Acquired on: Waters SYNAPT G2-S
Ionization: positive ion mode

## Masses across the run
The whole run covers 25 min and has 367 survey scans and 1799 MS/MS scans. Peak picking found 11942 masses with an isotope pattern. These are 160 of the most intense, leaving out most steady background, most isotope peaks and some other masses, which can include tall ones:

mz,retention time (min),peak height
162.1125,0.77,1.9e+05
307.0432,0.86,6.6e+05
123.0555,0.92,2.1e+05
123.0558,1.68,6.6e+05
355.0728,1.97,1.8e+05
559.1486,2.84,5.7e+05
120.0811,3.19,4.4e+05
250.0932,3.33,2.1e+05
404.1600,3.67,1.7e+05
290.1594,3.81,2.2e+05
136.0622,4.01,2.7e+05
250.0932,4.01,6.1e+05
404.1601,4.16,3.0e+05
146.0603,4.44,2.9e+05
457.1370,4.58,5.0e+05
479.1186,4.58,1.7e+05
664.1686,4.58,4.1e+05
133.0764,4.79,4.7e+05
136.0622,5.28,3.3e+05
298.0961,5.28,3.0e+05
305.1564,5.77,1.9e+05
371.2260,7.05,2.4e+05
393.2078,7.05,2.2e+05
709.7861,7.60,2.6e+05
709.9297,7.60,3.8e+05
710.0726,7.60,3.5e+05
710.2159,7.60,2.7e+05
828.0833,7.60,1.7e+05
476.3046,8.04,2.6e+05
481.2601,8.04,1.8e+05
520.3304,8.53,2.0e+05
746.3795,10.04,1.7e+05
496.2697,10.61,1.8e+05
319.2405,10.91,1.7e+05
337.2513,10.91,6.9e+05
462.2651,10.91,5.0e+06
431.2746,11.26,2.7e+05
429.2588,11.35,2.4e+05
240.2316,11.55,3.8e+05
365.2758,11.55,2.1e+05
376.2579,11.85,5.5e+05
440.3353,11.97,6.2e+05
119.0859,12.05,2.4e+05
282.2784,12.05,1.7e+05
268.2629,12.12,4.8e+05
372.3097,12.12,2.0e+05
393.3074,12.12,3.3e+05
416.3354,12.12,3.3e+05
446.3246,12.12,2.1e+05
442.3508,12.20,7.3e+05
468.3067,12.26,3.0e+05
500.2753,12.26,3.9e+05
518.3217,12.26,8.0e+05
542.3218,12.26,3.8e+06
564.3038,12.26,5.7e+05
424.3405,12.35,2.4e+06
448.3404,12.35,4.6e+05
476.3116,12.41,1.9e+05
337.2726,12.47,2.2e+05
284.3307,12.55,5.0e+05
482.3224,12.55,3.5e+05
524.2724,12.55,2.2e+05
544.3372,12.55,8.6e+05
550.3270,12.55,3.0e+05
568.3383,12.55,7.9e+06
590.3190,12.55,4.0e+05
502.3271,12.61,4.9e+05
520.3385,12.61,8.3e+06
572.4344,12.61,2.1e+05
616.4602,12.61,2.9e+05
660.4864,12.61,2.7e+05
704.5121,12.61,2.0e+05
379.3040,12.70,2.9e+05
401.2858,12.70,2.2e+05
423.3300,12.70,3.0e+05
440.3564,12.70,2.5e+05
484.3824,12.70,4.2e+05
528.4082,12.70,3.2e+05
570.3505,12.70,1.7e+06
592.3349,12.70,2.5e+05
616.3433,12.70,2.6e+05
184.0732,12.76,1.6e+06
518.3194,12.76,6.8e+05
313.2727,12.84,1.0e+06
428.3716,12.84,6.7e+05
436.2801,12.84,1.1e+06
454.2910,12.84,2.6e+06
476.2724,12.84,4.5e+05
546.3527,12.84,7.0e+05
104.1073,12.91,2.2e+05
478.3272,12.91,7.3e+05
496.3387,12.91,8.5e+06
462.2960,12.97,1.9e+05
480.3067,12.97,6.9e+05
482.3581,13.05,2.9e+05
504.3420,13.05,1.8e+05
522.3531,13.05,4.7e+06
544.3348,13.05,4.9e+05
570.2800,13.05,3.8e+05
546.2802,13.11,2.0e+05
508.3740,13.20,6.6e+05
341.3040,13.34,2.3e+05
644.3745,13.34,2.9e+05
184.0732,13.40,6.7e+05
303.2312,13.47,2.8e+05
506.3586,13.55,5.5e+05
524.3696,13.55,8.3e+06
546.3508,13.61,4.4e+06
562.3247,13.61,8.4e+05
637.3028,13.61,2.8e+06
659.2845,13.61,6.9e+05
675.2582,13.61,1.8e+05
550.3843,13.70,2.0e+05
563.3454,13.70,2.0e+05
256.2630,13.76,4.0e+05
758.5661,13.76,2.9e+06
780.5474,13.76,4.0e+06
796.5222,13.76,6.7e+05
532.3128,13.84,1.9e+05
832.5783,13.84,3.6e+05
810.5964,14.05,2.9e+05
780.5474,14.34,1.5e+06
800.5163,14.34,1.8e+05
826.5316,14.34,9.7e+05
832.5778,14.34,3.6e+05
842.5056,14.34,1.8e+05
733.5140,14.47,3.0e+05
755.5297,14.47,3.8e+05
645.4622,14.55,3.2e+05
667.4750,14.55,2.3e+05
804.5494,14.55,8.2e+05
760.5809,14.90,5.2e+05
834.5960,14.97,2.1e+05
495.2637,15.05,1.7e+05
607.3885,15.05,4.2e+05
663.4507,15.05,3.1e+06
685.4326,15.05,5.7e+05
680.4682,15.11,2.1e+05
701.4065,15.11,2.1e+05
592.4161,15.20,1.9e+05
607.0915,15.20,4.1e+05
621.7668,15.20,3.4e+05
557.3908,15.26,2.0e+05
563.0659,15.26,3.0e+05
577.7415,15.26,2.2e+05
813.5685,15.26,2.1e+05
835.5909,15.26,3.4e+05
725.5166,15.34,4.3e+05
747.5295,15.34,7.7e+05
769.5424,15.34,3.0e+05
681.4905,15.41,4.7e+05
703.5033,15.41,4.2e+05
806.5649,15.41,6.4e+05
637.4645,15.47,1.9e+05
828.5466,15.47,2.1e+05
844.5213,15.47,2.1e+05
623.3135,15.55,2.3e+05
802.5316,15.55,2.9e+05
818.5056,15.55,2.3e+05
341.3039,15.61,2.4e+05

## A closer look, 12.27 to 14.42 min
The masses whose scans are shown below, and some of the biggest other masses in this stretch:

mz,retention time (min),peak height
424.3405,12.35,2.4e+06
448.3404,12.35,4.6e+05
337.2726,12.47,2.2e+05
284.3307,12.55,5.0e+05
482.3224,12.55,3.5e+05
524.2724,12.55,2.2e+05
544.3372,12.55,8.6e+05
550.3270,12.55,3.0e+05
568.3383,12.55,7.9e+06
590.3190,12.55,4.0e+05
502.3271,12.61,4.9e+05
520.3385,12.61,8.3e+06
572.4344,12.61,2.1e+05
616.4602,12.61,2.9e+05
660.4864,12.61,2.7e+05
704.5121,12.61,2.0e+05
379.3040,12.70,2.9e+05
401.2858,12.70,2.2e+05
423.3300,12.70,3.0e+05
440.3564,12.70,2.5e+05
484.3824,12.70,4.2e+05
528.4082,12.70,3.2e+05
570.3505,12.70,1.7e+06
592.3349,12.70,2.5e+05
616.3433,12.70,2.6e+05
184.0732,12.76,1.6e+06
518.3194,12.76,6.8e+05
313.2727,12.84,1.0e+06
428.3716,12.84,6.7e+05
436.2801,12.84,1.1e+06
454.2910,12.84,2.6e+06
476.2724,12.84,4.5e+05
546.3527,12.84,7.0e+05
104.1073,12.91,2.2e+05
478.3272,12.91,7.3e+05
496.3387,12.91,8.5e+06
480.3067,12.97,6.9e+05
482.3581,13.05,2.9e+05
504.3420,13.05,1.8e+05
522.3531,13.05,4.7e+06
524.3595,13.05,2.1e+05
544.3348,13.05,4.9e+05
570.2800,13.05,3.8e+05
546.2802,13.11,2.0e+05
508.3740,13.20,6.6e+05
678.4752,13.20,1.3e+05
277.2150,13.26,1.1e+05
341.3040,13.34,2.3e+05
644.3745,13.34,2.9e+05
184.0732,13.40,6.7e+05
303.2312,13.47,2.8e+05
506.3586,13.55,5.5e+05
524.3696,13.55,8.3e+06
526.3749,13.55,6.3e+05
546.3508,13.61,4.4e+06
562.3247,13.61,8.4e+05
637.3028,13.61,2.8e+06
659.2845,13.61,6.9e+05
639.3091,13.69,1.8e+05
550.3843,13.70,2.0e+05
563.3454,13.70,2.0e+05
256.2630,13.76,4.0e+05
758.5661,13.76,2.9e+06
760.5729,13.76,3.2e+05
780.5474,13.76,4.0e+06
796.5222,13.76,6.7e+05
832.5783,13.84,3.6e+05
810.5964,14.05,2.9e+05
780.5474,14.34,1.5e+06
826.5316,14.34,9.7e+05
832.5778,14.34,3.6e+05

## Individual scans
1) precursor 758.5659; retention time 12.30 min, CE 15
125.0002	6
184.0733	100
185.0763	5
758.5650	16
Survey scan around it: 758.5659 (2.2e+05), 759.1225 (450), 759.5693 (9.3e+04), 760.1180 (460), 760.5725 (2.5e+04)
[M+H]+ of PC 34:2, C42H80NO8P. Confidence 0.97.
Peaks:
758.5650: C42H81NO8P+ precursor
184.0733: C5H15NO4P+
125.0002: C2H6O4P+

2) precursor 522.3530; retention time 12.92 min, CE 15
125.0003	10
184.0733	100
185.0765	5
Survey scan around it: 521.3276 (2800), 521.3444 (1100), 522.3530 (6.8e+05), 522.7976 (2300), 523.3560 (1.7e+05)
Composition C26H53NO7P+; not identified further. Confidence 1.00. Class: Glycerophospholipids.
Peaks:
184.0733: C5H15NO4P+
125.0003: C2H6O4P+

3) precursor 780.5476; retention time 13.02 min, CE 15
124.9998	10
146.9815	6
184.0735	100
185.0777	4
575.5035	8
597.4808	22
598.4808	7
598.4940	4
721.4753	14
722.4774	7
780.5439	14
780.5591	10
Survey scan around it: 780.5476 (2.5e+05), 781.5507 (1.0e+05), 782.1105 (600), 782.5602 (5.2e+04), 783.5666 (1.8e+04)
This mass peaks at the same time as that of scan 1, and the two masses fit one molecule, C42H80NO8P, as [M+H]+ there and [M+Na]+ here. That would make the ion C42H80NNaO8P+.
Peaks:
780.5591: C42H80NNaO8P+ precursor
721.4753: C39H71NaO8P+ (C3H9N lost)
146.9815: C2H5NaO4P+

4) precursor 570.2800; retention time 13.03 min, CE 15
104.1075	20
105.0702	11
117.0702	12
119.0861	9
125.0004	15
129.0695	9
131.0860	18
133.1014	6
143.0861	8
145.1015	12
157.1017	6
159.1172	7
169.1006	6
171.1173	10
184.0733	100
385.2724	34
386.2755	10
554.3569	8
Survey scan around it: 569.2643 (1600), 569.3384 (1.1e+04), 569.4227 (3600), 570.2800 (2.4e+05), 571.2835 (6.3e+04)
C28H45NO9P+; most likely C28H44NO9P as [M+H]+. No structure assigned. Confidence 0.92. Class: Glycerophospholipids.
Peaks:
184.0733: C5H15NO4P+
171.1173: C13H15+
169.1006: C13H13+
159.1172: C12H15+
157.1017: C12H13+
145.1015: C11H13+
143.0861: C11H11+
133.1014: C10H13+
131.0860: C10H11+
129.0695: C10H9+
125.0004: C2H6O4P+
119.0861: C9H11+
117.0702: C9H9+
105.0702: C8H9+
104.1075: C5H14NO+

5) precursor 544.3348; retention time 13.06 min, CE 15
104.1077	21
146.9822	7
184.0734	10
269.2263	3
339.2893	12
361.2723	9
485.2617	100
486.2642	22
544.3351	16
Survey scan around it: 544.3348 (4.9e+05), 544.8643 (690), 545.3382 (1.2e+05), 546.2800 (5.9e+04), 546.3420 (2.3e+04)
C26H52NNaO7P+; most likely C26H52NO7P as [M+Na]+. No structure assigned. Confidence 0.96. Class: Glycerophospholipids.
Peaks:
544.3351: C26H52NNaO7P+ precursor
485.2617: C23H43NaO7P+ (C3H9N lost)
146.9822: C2H5NaO4P+
104.1077: C5H14NO+

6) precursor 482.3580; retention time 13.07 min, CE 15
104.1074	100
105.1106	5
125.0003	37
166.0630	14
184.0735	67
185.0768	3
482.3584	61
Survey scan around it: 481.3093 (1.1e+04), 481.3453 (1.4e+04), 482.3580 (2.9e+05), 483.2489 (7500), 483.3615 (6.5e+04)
[M+H]+ of LPC O-16:0, C24H52NO6P. Confidence 0.90.
Peaks:
482.3584: C24H53NO6P+ precursor
184.0735: C5H15NO4P+
166.0630: C5H13NO3P+
125.0003: C2H6O4P+
104.1074: C5H14NO+

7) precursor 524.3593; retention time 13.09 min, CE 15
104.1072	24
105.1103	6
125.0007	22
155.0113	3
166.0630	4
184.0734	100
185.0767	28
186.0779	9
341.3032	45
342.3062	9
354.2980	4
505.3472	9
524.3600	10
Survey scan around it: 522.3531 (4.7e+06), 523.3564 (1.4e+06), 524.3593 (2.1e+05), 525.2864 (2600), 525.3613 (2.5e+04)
Best ion formula, uncertain: C26H53NO7P+. What was isolated is the M+2 isotope of that ion. Confidence 0.78.

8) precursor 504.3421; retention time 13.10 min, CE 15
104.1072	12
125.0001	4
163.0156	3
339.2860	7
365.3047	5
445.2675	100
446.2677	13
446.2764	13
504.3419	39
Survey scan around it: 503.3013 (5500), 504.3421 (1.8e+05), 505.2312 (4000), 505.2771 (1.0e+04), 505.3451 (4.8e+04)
Appears at about the same time as scan 6, and the two masses fit one molecule, C24H52NO6P, as [M+H]+ there and [M+Na]+ here. Probably LPC O-16:0, C24H52NO6P, as [M+Na]+. Another ion of the same compound would help confirm this. Confidence 0.85.
Peaks:
504.3419: C24H52NNaO6P+ precursor
446.2677: C20H42NNaO6P+ (C4H10 lost)
445.2675: C21H43NaO6P+ (C3H9N lost)
339.2860: C19H40NaO3+
104.1072: C5H14NO+

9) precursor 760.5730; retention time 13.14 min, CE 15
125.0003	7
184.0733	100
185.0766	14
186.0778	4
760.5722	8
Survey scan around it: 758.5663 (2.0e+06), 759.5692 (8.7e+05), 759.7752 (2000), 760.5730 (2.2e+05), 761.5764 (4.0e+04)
Probably PC 34:2, C42H80NO8P, as [M+H]+. What was isolated is the M+2 isotope of that ion. Confidence 0.89.

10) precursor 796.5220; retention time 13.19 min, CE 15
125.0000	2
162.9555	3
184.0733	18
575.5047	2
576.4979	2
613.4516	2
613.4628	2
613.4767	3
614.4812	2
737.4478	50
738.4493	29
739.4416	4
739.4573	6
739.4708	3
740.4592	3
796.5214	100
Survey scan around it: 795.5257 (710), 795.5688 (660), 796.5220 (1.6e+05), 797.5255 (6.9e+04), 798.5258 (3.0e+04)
This mass peaks at the same time as that of scan 1, and the two masses fit one molecule, C42H80NO8P, as [M+H]+ there and [M+K]+ here. That would make the ion C42H80KNO8P+.
Peaks:
796.5214: C42H80KNO8P+ precursor
739.4708: C39H73KO8P+ (C3H7N lost)
739.4573: C38H71KNO8P+•
738.4493: C38H70KNO8P+ (C4H10 lost)
575.5047: C37H67O4+
162.9555: C2H5KO4P+

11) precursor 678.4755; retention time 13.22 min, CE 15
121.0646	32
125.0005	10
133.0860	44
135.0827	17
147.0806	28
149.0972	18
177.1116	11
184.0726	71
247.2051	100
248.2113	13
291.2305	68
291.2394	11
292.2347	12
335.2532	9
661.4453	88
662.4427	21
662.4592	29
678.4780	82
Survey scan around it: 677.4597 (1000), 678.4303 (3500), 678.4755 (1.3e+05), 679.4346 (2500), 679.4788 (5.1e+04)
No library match. No confident formula. Low-mass fragments fit 149.0972 C10H13O+.

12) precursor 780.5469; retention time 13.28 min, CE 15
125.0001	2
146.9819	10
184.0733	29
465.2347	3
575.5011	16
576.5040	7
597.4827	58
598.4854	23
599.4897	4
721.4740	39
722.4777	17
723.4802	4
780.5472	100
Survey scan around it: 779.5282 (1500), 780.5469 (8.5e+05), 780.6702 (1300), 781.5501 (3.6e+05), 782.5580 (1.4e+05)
This mass peaks at the same time as that of scan 1, and together they fit one molecule, C42H80NO8P, as [M+H]+ there and [M+Na]+ here. The ion is then C42H80NNaO8P+.
Peaks:
780.5472: C42H80NNaO8P+ precursor
146.9819: C2H5NaO4P+

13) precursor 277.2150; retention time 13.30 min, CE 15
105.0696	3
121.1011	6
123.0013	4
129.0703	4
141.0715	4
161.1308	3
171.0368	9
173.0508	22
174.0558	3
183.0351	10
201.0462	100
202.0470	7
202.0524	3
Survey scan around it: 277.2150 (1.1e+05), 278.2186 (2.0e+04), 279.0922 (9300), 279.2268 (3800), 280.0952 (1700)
Best ion formula, uncertain: C18H29O2+. This spectrum alone may not be enough to confirm it. Much of the strong signal is not assigned to this ion.

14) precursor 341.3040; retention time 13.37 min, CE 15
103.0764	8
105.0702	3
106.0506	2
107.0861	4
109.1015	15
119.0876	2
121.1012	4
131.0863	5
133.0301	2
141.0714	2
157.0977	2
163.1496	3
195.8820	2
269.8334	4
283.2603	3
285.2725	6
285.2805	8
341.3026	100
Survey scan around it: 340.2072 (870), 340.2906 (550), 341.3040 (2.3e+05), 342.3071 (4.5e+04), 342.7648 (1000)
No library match. Candidate ion formulas, none certain: C21H41O3+ 0.76. If C21H41O3+: fragments: 285.2805 C18H37O2+, 163.1496 C12H19+, 131.0863 C10H11+, 121.1012 C9H13+, 109.1015 C8H13+, 107.0861 C8H11+, 105.0702 C8H9+, 103.0764 C5H11O2+.

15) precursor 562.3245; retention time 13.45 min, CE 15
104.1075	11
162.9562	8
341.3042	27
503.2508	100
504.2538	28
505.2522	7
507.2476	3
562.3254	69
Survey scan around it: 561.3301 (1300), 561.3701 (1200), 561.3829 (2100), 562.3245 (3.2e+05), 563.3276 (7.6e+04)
Best ion formula, uncertain: C26H54KNO7P+.

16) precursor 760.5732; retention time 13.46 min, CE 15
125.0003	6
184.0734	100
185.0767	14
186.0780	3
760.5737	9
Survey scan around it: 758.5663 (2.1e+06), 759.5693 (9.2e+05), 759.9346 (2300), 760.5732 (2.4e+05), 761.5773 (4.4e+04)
Tentatively the lipid PC 34:2 (C42H80NO8P, [M+H]+). What was isolated is the M+2 isotope of that ion. Confidence 0.50.

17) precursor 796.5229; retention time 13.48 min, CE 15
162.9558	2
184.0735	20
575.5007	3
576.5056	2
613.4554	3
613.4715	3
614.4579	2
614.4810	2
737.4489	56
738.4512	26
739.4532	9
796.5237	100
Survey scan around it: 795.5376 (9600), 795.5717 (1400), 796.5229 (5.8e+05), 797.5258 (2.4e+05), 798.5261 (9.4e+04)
This mass peaks at the same time as that of scan 1, and together they fit one molecule, C42H80NO8P, as [M+H]+ there and [M+K]+ here. Probably PC 34:2, C42H80NO8P, as [M+K]+. Another ion of the same compound would help confirm this. Confidence 0.86.
Peaks:
796.5237: C42H80KNO8P+ precursor
737.4489: C39H71KO8P+ (C3H9N lost)

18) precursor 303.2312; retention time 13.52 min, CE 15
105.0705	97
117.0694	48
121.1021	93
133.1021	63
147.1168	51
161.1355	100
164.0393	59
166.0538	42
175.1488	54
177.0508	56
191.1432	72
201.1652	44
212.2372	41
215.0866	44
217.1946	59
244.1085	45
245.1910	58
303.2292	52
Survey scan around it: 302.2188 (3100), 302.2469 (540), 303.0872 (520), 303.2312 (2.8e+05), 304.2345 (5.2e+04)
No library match. No confident formula. Low-mass fragments fit 147.1168 C11H15+, 133.1021 C10H13+, 121.1021 C9H13+, 105.0705 C8H9+.

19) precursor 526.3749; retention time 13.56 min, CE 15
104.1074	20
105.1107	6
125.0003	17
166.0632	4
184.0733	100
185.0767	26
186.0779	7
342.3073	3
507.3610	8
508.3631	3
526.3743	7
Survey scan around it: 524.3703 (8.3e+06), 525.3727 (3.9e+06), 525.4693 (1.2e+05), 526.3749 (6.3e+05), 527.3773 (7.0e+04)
Best ion formula, uncertain: C26H55NO7P+. What was isolated is the M+2 isotope of that ion. Confidence 0.82.

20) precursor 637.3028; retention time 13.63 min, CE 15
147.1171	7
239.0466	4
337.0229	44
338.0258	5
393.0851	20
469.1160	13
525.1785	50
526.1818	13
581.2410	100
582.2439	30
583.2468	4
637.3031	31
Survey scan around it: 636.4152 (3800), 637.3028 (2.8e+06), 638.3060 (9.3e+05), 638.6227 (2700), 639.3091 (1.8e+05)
Best ion formula, uncertain: C33H51O8P2+. Confidence 0.58.
Peaks:
637.3031: C33H51O8P2+ precursor
581.2410: C29H43O8P2+ (C4H8 lost)
525.1785: C25H35O8P2+
469.1160: C21H27O8P2+
393.0851: C15H23O8P2+
147.1171: C11H15+
Structure candidates for C33H50O8P2 [M+H]+, most likely first:
CC(C)(C)c1ccc(OP2(=O)OCC3(CO2)COP(=O)(Oc2ccc(C(C)(C)C)cc2C(C)(C)C)OC3)c(C(C)(C)C)c1 0.29
not listed 0.71

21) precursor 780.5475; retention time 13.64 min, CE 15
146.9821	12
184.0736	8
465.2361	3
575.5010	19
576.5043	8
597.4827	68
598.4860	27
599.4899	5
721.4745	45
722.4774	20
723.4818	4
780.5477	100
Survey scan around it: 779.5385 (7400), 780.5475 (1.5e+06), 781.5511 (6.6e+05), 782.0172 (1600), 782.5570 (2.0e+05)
This mass peaks at the same time as that of scan 1, and together they fit one molecule, C42H80NO8P, as [M+H]+ there and [M+Na]+ here. The ion is then C42H80NNaO8P+.
Peaks:
780.5477: C42H80NNaO8P+ precursor
721.4745: C39H71NaO8P+ (C3H9N lost)
465.2361: C23H39NaO6P+
146.9821: C2H5NaO4P+

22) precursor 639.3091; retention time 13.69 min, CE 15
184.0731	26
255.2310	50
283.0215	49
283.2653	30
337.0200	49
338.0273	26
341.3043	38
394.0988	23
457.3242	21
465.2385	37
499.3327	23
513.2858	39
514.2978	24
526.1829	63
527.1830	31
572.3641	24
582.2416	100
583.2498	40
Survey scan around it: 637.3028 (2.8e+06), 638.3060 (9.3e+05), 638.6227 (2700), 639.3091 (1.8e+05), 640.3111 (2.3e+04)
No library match. No confident formula. Losses from the precursor: C4H8 to 583.2498.

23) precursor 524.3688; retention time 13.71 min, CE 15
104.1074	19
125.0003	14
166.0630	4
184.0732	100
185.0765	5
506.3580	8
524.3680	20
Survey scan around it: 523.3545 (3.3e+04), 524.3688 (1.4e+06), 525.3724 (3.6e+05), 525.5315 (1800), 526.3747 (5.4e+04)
This mass peaks at the same time as that of scan 15, and the two masses fit one molecule, C26H54NO7P, as [M+K]+ there and [M+H]+ here. Level 3: LPC 18:0 | C26H54NO7P | [M+H]+.
Peaks:
524.3680: C26H55NO7P+ precursor
184.0732: C5H15NO4P+
125.0003: C2H6O4P+
104.1074: C5H14NO+

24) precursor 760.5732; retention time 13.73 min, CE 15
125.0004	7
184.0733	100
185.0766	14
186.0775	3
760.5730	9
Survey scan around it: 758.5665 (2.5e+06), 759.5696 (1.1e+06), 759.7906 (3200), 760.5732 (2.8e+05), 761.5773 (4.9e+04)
Tentatively the lipid PC 34:2 (C42H80NO8P, [M+H]+). What was isolated is the M+2 isotope of that ion. Confidence 0.50.

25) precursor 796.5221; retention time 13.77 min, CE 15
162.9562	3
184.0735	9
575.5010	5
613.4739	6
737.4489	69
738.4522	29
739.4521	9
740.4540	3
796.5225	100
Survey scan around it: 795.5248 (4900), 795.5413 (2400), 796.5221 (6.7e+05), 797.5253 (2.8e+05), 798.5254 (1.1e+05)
This mass peaks at the same time as that of scan 1, and the two masses fit one molecule, C42H80NO8P, as [M+H]+ there and [M+K]+ here. Probably PC 34:2, C42H80NO8P, as [M+K]+. Another ion of the same compound would help confirm this. Confidence 0.90.
Peaks:
796.5225: C42H80KNO8P+ precursor
737.4489: C39H71KO8P+ (C3H9N lost)
162.9562: C2H5KO4P+

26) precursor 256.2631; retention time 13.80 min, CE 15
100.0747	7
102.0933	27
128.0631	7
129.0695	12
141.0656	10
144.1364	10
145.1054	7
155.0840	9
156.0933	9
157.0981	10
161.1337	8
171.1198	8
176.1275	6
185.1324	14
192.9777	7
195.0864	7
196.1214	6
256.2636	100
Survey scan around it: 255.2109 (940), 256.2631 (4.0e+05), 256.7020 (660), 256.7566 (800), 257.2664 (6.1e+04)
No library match. No confident formula.

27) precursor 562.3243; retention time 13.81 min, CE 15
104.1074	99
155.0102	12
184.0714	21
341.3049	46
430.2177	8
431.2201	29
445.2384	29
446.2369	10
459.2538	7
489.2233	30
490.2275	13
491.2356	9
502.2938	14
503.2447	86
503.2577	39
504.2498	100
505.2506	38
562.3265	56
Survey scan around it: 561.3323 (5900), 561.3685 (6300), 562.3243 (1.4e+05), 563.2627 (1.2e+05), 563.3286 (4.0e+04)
Comes out with scan 23, and together they fit one molecule, C26H54NO7P, as [M+H]+ there and [M+K]+ here. Probably LPC 18:0 or its isomer PC O-18:0, C26H54NO7P, as [M+K]+. Another ion of the same compound would help confirm this. Confidence 0.78.
Peaks:
562.3265: C26H54KNO7P+ precursor
504.2498: C22H44KNO7P+ (C4H10 lost)
503.2577: C23H45KO7P+ (C3H9N lost)
341.3049: C21H41O3+
104.1074: C5H14NO+

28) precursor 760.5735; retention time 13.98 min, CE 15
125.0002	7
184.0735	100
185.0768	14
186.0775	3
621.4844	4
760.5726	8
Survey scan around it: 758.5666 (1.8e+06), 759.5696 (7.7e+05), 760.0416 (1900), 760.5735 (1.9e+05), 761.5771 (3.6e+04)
Tentatively the lipid PC 34:2 (C42H80NO8P, [M+H]+). What was isolated is the M+2 isotope of that ion. Confidence 0.50.

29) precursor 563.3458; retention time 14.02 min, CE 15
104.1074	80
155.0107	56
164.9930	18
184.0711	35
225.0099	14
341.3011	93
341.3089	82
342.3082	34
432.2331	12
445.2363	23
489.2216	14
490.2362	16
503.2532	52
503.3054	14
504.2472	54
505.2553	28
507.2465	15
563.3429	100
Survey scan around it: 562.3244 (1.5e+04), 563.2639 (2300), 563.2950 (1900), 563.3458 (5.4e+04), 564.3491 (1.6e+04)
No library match. No confident formula. Low-mass fragments fit 104.1074 C5H14NO+. Commonly read as 104.1074 (choline), though other structures fit.

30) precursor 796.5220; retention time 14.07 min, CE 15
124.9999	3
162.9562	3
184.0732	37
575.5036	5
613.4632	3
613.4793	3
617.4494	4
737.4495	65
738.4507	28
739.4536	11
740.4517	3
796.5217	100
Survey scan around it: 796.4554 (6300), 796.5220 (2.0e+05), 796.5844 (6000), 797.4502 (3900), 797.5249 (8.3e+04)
This mass peaks at the same time as that of scan 1, and the two masses fit one molecule, C42H80NO8P, as [M+H]+ there and [M+K]+ here. Probably PC 34:2, C42H80NO8P, as [M+K]+. Another ion of the same compound would help confirm this. Confidence 0.87.
Peaks:
796.5217: C42H80KNO8P+ precursor
737.4495: C39H71KO8P+ (C3H9N lost)
617.4494: C36H67KO3P+
575.5036: C37H67O4+

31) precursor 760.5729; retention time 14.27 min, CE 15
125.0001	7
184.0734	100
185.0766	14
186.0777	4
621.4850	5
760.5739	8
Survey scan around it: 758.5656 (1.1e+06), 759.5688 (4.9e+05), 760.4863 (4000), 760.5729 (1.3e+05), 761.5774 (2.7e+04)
Tentatively the lipid PC 34:2 (C42H80NO8P, [M+H]+). What was isolated is the M+2 isotope of that ion. Confidence 0.50.

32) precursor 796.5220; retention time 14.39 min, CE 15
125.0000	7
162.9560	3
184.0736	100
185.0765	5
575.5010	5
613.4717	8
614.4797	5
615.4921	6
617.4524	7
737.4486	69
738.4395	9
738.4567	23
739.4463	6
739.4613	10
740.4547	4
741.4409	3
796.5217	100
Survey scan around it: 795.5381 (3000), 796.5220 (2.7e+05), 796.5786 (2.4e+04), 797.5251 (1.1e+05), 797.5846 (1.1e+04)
This mass peaks at the same time as that of scan 1, and together they fit one molecule, C42H80NO8P, as [M+H]+ there and [M+K]+ here. Probably PC 34:2, C42H80NO8P, as [M+K]+. Another ion of the same compound would help confirm this. Confidence 0.88.
Peaks:
796.5217: C42H80KNO8P+ precursor
738.4567: C39H72KO8P+•
737.4486: C39H71KO8P+ (C3H9N lost)

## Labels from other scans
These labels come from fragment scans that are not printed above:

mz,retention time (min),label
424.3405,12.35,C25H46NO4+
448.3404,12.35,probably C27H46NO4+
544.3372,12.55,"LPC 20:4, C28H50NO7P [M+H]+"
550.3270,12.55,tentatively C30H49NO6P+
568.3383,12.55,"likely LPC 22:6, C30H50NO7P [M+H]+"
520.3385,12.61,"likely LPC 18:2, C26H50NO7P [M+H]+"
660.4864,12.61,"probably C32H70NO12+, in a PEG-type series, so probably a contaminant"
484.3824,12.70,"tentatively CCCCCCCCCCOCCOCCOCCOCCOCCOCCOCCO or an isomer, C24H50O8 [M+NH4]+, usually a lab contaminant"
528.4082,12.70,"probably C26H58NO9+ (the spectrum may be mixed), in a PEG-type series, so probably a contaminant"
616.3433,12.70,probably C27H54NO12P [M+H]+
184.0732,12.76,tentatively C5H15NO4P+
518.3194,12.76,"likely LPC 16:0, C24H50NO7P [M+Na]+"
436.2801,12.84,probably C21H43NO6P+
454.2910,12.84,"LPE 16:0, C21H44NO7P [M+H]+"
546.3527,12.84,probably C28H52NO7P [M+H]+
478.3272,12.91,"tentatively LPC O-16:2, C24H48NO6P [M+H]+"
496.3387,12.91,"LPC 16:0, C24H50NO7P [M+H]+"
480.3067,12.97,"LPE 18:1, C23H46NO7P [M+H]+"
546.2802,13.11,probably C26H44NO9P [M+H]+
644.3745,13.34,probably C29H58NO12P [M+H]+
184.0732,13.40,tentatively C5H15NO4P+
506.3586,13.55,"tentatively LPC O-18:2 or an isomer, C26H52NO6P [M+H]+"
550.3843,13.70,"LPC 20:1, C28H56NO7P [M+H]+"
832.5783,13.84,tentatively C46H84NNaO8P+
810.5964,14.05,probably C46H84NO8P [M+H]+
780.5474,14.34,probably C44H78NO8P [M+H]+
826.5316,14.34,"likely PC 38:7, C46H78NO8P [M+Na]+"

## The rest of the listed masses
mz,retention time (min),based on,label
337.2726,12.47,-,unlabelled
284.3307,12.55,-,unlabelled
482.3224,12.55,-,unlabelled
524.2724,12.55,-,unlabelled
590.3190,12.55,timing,probably [M+Na]+ of the molecule that gives 568.3383 (likely LPC 22:6)
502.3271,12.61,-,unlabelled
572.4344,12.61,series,"likely a PEG-type polymer or detergent, in a series 44.026 Da apart in neutral mass"
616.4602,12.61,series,"likely a PEG-type polymer or detergent, in a series 44.026 Da apart in neutral mass"
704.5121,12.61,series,"likely a PEG-type polymer or detergent, in a series 44.026 Da apart in neutral mass"
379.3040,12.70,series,"likely a PEG-type polymer or detergent, in a series 44.026 Da apart in neutral mass"
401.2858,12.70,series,"likely a PEG-type polymer or detergent, in a series 44.026 Da apart in neutral mass"
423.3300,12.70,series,"likely a PEG-type polymer or detergent, in a series 44.026 Da apart in neutral mass"
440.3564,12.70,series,"likely a PEG-type polymer or detergent, in a series 44.026 Da apart in neutral mass"
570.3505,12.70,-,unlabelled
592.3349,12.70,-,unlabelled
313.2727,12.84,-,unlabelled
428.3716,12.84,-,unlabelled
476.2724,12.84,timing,probably [M+Na]+ of the molecule that gives 454.2910 (LPE 16:0)
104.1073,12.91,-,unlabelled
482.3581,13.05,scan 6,"LPC O-16:0, C24H52NO6P [M+H]+"
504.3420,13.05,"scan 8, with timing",probably [M+Na]+ of the molecule that gives 482.3581 (LPC O-16:0)
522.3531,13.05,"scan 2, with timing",probably [M+H]+ of the molecule that gives 544.3348 (C26H52NO7P)
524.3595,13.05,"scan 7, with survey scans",probably an isotope peak of 522.3531
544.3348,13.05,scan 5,probably C26H52NO7P [M+Na]+
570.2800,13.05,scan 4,probably C28H44NO9P [M+H]+
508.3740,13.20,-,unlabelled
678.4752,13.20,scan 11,unlabelled
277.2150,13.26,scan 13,tentatively C18H29O2+ (the spectrum may be mixed)
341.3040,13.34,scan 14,unlabelled
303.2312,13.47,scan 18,unlabelled
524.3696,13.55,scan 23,"LPC 18:0, C26H54NO7P [M+H]+"
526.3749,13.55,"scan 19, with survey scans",probably an isotope peak of 524.3696
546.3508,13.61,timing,probably [M+Na]+ of the molecule that gives 524.3696 (LPC 18:0)
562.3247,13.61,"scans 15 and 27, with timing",probably [M+K]+ of the molecule that gives 524.3696 (LPC 18:0)
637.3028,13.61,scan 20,tentatively C33H51O8P2+
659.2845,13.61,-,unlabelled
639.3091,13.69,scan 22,unlabelled
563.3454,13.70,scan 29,unlabelled
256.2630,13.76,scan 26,unlabelled
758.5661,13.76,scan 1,"PC 34:2, C42H80NO8P [M+H]+"
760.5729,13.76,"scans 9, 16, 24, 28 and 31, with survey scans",probably an isotope peak of 758.5661
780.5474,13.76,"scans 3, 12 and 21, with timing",probably [M+Na]+ of the molecule that gives 758.5661 (PC 34:2)
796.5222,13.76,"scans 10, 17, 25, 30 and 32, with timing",probably [M+K]+ of the molecule that gives 758.5661 (PC 34:2)
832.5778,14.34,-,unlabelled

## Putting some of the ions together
- At 12.55 min, 2 masses probably come from one molecule, likely LPC 22:6 (C30H50NO7P): 568.3383 [M+H]+ and 590.3190 [M+Na]+.
- At 12.84 min, 2 masses probably come from one molecule, LPE 16:0 (C21H44NO7P): 454.2910 [M+H]+ and 476.2724 [M+Na]+.
- At 13.05 min, 2 masses probably come from one molecule, LPC O-16:0 (C24H52NO6P): 482.3581 [M+H]+ and 504.3420 [M+Na]+.
- At 13.05 min, 2 masses probably come from one molecule, C26H52NO7P: 544.3348 [M+Na]+ and 522.3531 [M+H]+.
- At 13.55 min, 3 masses probably come from one molecule, LPC 18:0 (C26H54NO7P): 524.3696 [M+H]+, 546.3508 [M+Na]+ and 562.3247 [M+K]+.
- At 13.76 min, 3 masses probably come from one molecule, PC 34:2 (C42H80NO8P): 758.5661 [M+H]+, 780.5474 [M+Na]+ and 796.5222 [M+K]+.